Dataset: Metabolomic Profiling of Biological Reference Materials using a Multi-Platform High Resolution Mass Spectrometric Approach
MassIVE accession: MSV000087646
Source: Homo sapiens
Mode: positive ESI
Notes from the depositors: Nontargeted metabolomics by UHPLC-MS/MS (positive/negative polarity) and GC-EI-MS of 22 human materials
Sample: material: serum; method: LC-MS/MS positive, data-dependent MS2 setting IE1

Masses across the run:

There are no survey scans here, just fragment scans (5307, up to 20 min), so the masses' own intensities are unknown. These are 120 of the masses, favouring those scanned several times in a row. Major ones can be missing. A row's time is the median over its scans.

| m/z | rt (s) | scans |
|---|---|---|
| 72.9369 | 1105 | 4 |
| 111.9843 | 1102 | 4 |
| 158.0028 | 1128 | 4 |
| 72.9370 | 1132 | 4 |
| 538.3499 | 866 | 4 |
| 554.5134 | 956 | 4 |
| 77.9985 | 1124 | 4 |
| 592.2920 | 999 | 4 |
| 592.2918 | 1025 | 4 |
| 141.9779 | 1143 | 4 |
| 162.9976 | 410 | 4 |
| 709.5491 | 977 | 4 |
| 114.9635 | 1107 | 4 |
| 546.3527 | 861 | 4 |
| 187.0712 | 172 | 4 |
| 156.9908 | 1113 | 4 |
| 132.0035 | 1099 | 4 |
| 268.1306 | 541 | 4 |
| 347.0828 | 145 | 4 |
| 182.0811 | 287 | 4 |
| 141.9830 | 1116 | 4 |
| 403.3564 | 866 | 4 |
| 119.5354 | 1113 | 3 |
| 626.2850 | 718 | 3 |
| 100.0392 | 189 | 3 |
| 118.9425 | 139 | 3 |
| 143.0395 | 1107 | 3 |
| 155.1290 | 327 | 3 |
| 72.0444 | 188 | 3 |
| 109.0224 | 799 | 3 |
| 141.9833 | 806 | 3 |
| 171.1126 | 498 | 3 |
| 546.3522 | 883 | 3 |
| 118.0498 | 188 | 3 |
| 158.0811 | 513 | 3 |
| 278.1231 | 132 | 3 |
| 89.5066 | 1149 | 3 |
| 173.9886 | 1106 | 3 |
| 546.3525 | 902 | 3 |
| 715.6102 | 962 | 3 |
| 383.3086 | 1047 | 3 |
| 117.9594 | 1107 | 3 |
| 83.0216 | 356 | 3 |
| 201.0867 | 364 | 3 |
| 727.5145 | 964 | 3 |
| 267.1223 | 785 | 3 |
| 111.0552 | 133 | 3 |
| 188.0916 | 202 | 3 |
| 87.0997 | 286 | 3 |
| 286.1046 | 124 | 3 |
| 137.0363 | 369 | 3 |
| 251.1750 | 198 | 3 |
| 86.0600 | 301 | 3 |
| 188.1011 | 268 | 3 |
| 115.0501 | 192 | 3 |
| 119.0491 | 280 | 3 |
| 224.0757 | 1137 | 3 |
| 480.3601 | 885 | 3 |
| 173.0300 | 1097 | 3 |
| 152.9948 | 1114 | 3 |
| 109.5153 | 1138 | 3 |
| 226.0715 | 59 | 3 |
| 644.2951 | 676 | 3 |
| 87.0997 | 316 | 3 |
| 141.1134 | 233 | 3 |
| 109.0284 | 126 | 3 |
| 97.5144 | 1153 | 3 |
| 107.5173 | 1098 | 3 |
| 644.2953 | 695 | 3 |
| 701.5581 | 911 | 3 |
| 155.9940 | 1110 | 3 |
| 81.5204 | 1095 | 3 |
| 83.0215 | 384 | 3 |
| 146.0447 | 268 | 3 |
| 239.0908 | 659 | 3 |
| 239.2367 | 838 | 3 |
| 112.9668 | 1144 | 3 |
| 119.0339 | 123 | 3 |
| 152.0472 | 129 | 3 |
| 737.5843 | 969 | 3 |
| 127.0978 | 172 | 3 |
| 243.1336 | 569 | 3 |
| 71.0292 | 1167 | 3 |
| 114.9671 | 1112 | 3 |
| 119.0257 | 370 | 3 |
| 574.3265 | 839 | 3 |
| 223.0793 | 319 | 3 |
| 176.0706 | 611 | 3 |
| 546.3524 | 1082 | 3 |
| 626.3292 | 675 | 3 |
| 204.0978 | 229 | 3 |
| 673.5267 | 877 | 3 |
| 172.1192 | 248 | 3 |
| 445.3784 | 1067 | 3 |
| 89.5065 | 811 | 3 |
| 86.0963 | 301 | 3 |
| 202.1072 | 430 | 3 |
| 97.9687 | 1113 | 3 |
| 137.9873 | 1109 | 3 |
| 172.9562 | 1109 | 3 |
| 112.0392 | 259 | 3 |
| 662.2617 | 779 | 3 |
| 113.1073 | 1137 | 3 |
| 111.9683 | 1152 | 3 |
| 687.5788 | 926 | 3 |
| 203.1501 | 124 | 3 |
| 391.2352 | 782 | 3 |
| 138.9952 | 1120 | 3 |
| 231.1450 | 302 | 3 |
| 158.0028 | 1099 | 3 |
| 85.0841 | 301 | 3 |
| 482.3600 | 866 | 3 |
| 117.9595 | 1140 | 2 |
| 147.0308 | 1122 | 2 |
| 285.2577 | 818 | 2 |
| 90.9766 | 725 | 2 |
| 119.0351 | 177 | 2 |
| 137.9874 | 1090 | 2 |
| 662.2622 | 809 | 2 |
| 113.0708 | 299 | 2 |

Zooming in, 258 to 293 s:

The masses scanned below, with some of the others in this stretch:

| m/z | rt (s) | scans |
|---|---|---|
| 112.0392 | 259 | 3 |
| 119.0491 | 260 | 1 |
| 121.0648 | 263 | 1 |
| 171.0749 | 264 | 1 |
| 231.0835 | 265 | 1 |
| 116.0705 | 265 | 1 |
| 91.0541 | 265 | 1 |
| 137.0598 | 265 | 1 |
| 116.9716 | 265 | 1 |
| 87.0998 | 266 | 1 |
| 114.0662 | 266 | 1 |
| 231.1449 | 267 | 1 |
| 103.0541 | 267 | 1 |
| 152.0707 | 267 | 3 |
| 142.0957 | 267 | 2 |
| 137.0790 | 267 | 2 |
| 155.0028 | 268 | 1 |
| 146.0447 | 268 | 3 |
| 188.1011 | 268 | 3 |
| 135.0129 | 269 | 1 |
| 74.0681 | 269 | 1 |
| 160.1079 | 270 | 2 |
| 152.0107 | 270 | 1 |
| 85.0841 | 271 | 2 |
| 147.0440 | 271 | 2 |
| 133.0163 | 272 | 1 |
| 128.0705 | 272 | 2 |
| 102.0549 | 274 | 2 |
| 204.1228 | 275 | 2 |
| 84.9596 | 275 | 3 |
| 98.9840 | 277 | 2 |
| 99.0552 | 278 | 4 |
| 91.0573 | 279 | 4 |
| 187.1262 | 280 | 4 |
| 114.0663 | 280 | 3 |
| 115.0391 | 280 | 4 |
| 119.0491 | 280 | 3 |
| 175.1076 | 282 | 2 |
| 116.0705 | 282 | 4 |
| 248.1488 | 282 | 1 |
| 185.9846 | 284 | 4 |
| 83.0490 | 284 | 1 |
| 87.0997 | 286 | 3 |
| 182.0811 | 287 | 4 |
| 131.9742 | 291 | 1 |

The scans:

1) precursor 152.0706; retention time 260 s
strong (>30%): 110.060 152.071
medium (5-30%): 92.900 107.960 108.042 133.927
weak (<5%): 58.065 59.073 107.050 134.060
[M+H]+ of C8H9NO2, probably Acetaminophen, CC(=O)Nc1ccc(O)cc1. (p = 0.71).
Peak formulas, by exact mass: 107.050: C7H7O+; 110.060: C6H8NO+; 134.060: C8H8NO+; 152.071: C8H10NO2+ precursor
Possible structures for C8H9NO2 [M+H]+ (probability): Acetaminophen, CC(=O)Nc1ccc(O)cc1 71%; none of these 29%

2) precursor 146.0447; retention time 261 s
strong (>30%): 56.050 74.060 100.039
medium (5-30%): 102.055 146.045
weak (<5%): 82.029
Ion C5H8NO4+, likely [M+H]+ of C5H7NO4; structure open. (p = 0.79). Class: Carboxylic acids and derivatives.
Peak formulas, by exact mass: 56.050: C3H6N+; 74.060: C3H8NO+; 82.029: C4H4NO+; 100.039: C4H6NO2+; 102.055: C4H8NO2+; 146.045: C5H8NO4+ precursor
Possible structures for C5H7NO4 [M+H]+ (probability): 5-methyl-2-oxo-1,3-oxazolidine-4-carboxylic acid, CC1OC(=O)NC1C(=O)O 15%; [(2S,3R)-2-methyl-4-oxooxetan-3-yl]carbamic acid, CC1OC(=O)C1NC(=O)O 7%; 2-oxo-1,3-oxazinane-4-carboxylic acid, O=C1NC(C(=O)O)CCO1 6%; none of these 72%

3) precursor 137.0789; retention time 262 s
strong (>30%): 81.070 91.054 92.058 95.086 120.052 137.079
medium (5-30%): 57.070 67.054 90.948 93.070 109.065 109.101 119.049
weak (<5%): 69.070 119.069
Composition C8H10NO+; not identified further. The selected precursor is its M+1 isotope peak.

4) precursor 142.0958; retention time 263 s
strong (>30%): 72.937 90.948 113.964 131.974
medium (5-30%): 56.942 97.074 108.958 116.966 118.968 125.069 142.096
Likely inorganic or metal-containing ion. (p = 0.80)

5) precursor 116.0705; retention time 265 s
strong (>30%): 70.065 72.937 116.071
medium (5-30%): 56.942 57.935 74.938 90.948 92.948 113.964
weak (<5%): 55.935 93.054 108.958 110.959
[M+H]+ of C5H9NO2, probably Proline, O=C(O)C1CCCN1.

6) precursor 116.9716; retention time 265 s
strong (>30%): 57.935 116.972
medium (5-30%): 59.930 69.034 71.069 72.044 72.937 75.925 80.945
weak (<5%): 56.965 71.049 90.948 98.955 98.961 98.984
Likely inorganic or metal-containing ion. (p = 0.80)

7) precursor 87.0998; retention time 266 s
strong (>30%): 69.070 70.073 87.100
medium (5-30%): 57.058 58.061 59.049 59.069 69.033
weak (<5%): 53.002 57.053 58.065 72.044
Composition C5H12N+; not identified further. The selected precursor is its M+1 isotope peak.

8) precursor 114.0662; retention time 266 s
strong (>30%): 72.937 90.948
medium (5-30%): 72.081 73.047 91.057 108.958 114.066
Composition C4H8N3O+; not identified further. A better scan would help confirm this. Much of the strong signal is not assigned to this ion.

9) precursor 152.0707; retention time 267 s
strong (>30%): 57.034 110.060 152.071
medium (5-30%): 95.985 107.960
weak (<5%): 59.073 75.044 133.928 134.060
[M+H]+ of C8H9NO2; best candidate, uncertain: Acetaminophen, CC(=O)Nc1ccc(O)cc1. (p = 0.52).
Peak formulas, by exact mass: 57.034: C3H5O+; 75.044: C3H7O2+; 110.060: C6H8NO+; 134.060: C8H8NO+; 152.071: C8H10NO2+ precursor
Possible structures for C8H9NO2 [M+H]+ (probability): Acetaminophen, CC(=O)Nc1ccc(O)cc1 52%; 2-Acetamidophenol, CC(=O)Nc1ccccc1O 4%; none of these 44%

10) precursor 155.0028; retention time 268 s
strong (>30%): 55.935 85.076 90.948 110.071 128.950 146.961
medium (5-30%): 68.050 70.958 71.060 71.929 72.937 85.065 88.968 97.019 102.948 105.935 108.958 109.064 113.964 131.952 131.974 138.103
Likely inorganic or metal-containing ion. (p = 0.80)

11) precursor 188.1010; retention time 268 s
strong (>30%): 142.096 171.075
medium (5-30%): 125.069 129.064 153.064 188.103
Precursor loses NH3 to 171.075, H2O + NH3 to 153.064, CH2O2 to 142.096. No formula scored well. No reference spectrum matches.

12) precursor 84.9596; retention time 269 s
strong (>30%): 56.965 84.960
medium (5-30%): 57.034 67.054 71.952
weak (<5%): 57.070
Likely inorganic or metal-containing ion. (p = 0.80)

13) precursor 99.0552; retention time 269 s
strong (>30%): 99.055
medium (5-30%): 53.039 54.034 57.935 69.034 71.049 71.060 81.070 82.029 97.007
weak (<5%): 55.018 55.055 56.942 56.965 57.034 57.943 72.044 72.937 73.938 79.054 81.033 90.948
Composition C4H7N2O+; not identified further.

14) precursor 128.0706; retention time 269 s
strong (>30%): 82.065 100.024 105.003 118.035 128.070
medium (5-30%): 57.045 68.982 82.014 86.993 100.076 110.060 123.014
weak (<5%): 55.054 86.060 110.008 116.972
Best ion formula, uncertain: C6H10NO2+.

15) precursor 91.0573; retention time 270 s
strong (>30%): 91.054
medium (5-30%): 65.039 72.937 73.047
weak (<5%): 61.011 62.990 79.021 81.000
Precursor loses H2O to 73.047. No formula scored well. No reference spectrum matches.

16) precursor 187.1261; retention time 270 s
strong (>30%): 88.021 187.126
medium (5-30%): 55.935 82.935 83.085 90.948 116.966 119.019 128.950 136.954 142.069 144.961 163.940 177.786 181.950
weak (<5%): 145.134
[M+H]+ of C9H18N2S; best candidate, uncertain: 3-cyclohexyl-1,1-dimethylthiourea, CN(C)C(=S)NC1CCCCC1. A better scan would help confirm this. (p = 0.69).
Peak formulas, by exact mass: 83.085: C6H11+; 88.021: C3H6NS+; 142.069: C7H12NS+; 187.126: C9H19N2S+ precursor
Possible structures for C9H18N2S [M+H]+ (probability): 3-cyclohexyl-1,1-dimethylthiourea, CN(C)C(=S)NC1CCCCC1 69%; none of these 31%

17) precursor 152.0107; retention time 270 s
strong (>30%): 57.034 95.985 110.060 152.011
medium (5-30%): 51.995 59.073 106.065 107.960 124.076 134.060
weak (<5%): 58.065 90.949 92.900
By mass alone: 57.034 C3H5O+. No formula scored well. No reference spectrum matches.

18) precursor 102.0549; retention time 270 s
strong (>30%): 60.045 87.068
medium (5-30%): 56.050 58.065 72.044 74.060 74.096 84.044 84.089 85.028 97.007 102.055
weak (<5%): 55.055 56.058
Composition C4H8NO2+; not identified further.

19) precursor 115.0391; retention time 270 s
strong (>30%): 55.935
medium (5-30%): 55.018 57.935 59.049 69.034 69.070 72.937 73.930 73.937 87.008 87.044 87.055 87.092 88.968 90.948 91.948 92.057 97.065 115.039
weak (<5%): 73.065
Ion C5H7O3+, likely [M+H]+ of C5H6O3; structure open. Much of the strong signal is not assigned to this ion.

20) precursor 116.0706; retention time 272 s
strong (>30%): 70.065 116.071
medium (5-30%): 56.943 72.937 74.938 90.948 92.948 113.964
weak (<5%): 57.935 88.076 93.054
[M+H]+ of C5H9NO2, probably Proline, O=C(O)C1CCCN1. (p = 0.82). Class: Carboxylic acids and derivatives.
Peak formulas, by exact mass: 70.065: C4H8N+ pyrrolinium (proline/pyrrolidine immonium); 88.076: C4H10NO+; 116.071: C5H10NO2+ precursor
Possible structures for C5H9NO2 [M+H]+ (probability): Proline, O=C(O)C1CCCN1 82%; none of these 18%

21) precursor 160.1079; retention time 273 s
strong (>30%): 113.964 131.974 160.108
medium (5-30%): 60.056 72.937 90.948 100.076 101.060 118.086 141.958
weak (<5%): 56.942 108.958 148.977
Ion C6H14N3O2+, likely [M+H]+ of C6H13N3O2; structure open. Much of the strong signal is not assigned to this ion.

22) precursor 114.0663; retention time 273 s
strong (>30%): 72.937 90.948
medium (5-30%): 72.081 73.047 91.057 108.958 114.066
Composition C4H8N3O+; not identified further. A better scan would help confirm this. Much of the strong signal is not assigned to this ion.

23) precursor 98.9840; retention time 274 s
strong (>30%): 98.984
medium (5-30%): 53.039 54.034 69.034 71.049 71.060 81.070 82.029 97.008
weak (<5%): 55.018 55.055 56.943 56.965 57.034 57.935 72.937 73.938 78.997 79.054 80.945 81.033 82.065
No formula scored well. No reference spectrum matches.

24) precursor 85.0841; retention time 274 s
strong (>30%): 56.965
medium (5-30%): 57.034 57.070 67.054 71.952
Composition C5H10N+; not identified further. The selected precursor is its M+1 isotope peak.

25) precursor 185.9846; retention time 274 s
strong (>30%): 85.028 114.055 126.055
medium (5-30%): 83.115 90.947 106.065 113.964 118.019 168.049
No formula scored well. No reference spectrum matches.

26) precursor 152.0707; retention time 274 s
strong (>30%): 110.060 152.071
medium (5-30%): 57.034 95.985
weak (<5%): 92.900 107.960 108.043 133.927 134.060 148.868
[M+H]+ of C8H9NO2; best candidate, uncertain: Acetaminophen, CC(=O)Nc1ccc(O)cc1. (p = 0.52).
Peak formulas, by exact mass: 57.034: C3H5O+; 108.043: C6H6NO+; 110.060: C6H8NO+; 134.060: C8H8NO+; 152.071: C8H10NO2+ precursor
Possible structures for C8H9NO2 [M+H]+ (probability): Acetaminophen, CC(=O)Nc1ccc(O)cc1 52%; 2-Acetamidophenol, CC(=O)Nc1ccccc1O 4%; none of these 44%

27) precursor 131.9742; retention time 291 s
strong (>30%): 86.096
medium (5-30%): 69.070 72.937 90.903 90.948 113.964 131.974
Likely iron adduct ion: FeC2H6NO2+. A better scan would help confirm this. (p = 0.95)

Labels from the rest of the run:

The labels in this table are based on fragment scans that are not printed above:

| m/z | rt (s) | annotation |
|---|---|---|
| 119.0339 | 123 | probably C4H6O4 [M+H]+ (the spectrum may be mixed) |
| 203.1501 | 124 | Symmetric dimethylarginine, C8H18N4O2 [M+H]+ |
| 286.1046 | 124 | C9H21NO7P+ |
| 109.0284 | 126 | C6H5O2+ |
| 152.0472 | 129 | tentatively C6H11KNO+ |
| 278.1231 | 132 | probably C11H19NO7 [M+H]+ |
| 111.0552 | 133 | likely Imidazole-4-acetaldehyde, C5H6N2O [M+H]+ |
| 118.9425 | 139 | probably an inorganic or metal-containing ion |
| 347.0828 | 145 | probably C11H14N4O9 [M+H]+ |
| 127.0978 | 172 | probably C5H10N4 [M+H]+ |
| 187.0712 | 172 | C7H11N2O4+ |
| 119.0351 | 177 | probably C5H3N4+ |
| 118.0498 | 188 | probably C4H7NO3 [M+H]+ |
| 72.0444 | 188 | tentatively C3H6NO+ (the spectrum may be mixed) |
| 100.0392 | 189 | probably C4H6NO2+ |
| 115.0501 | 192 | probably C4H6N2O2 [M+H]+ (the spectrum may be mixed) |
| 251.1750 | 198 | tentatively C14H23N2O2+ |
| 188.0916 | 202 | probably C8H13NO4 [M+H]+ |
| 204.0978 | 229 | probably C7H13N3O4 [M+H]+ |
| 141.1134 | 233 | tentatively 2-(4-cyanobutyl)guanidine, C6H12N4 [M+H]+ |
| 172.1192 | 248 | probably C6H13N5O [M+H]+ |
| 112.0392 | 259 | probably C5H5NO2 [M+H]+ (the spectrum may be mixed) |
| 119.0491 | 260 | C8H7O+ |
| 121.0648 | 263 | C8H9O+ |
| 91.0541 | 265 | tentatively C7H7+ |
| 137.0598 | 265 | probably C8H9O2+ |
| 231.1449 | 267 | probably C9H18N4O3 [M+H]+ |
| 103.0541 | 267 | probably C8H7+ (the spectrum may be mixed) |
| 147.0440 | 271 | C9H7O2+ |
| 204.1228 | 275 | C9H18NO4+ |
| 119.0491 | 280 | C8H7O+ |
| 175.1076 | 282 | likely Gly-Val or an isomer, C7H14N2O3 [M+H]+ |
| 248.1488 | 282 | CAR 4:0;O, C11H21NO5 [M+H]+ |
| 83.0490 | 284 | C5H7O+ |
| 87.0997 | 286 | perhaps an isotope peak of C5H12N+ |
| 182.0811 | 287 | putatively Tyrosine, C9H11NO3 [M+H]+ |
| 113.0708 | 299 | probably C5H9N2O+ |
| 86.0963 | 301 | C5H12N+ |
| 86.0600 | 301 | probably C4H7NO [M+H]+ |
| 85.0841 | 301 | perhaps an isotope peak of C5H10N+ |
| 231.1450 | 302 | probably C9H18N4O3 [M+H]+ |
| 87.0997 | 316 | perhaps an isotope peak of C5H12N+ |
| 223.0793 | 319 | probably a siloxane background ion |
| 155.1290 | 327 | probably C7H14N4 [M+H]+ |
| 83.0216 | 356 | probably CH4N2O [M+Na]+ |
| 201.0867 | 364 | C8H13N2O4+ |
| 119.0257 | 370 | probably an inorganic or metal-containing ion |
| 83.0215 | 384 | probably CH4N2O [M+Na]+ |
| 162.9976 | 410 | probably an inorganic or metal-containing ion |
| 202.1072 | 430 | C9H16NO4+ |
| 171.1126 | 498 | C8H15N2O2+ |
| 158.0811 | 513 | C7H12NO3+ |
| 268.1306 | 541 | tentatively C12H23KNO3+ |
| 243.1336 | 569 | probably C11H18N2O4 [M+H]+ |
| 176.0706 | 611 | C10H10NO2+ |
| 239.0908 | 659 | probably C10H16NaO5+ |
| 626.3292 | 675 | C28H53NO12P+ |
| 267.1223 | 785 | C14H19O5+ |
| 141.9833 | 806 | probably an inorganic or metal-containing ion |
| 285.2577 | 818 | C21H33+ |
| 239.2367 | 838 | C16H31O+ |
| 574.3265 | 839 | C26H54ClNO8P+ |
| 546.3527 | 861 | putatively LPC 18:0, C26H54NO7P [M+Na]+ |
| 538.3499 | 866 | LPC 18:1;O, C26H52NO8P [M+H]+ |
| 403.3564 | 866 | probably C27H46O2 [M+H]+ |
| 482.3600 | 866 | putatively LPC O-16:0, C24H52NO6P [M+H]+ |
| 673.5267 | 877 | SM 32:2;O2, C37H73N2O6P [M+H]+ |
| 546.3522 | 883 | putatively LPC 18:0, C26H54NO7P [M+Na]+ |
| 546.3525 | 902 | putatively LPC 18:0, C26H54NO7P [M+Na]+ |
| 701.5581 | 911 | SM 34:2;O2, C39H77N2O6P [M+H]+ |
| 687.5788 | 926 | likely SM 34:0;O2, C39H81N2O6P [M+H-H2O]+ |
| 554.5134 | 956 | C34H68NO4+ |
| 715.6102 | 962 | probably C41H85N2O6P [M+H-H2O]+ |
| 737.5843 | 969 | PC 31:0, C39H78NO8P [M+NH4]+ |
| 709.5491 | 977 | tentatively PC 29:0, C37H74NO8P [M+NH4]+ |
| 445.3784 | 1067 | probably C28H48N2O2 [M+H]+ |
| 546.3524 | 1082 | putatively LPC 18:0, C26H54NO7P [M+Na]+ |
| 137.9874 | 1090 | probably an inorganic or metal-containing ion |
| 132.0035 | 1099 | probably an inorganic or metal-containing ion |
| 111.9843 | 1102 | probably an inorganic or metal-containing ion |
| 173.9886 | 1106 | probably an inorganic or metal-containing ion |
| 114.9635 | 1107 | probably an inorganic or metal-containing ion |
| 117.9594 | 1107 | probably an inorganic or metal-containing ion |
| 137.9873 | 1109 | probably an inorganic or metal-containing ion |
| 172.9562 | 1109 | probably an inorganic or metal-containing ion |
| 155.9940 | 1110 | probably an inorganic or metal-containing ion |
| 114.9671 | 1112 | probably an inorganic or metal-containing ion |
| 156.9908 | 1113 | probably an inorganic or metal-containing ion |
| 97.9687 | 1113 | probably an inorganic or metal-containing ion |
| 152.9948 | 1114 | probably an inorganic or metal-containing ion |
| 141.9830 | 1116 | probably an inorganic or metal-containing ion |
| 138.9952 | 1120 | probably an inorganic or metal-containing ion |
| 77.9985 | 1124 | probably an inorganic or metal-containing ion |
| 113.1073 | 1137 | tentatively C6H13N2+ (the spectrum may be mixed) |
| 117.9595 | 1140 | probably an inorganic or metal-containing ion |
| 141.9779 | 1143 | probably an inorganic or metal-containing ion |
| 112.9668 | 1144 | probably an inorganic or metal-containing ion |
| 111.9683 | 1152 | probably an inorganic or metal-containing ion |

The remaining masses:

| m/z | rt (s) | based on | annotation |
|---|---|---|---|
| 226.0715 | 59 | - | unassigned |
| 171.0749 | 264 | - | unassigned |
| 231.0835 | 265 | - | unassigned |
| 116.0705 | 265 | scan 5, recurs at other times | likely Proline, C5H9NO2 [M+H]+ (perhaps background, or a peak's tail) |
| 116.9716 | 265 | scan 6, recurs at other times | probably an inorganic or metal-containing ion (perhaps background, or a peak's tail) |
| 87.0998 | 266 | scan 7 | perhaps an isotope peak of C5H12N+ |
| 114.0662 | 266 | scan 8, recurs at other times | probably C4H8N3O+ (the spectrum may be mixed) (perhaps background, or a peak's tail) |
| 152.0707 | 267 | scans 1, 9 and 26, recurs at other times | likely Acetaminophen, C8H9NO2 [M+H]+ (perhaps background, or a peak's tail) |
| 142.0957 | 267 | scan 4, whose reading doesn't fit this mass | unassigned |
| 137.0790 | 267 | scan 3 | perhaps an isotope peak of C8H10NO+ |
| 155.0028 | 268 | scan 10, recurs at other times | probably an inorganic or metal-containing ion (perhaps background, or a peak's tail) |
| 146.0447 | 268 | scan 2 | probably C5H7NO4 [M+H]+ |
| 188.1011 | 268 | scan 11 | unassigned |
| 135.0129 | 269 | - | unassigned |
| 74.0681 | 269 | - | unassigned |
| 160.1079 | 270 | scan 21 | probably C6H13N3O2 [M+H]+ (the spectrum may be mixed) |
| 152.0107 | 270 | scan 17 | unassigned |
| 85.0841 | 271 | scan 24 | perhaps an isotope peak of C5H10N+ |
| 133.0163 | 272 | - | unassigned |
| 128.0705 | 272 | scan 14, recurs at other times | tentatively C6H10NO2+ (perhaps background, or a peak's tail) |
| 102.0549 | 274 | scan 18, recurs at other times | probably C4H8NO2+ (perhaps background, or a peak's tail) |
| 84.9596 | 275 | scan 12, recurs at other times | probably an inorganic or metal-containing ion (perhaps background, or a peak's tail) |
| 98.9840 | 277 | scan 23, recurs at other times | unassigned (perhaps background, or a peak's tail) |
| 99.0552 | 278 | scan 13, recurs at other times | probably C4H7N2O+ (perhaps background, or a peak's tail) |
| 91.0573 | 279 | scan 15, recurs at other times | unassigned (perhaps background, or a peak's tail) |
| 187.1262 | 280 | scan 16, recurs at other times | tentatively 3-cyclohexyl-1,1-dimethylthiourea, C9H18N2S [M+H]+ (perhaps background, or a peak's tail) |
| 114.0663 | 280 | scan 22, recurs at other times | probably C4H8N3O+ (the spectrum may be mixed) (perhaps background, or a peak's tail) |
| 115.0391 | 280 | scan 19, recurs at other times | probably C5H6O3 [M+H]+ (the spectrum may be mixed) (perhaps background, or a peak's tail) |
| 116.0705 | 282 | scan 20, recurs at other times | likely Proline, C5H9NO2 [M+H]+ (perhaps background, or a peak's tail) |
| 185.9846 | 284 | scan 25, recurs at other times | unassigned (perhaps background, or a peak's tail) |
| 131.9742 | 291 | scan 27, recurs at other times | probably an iron adduct ion (perhaps background, or a peak's tail) |
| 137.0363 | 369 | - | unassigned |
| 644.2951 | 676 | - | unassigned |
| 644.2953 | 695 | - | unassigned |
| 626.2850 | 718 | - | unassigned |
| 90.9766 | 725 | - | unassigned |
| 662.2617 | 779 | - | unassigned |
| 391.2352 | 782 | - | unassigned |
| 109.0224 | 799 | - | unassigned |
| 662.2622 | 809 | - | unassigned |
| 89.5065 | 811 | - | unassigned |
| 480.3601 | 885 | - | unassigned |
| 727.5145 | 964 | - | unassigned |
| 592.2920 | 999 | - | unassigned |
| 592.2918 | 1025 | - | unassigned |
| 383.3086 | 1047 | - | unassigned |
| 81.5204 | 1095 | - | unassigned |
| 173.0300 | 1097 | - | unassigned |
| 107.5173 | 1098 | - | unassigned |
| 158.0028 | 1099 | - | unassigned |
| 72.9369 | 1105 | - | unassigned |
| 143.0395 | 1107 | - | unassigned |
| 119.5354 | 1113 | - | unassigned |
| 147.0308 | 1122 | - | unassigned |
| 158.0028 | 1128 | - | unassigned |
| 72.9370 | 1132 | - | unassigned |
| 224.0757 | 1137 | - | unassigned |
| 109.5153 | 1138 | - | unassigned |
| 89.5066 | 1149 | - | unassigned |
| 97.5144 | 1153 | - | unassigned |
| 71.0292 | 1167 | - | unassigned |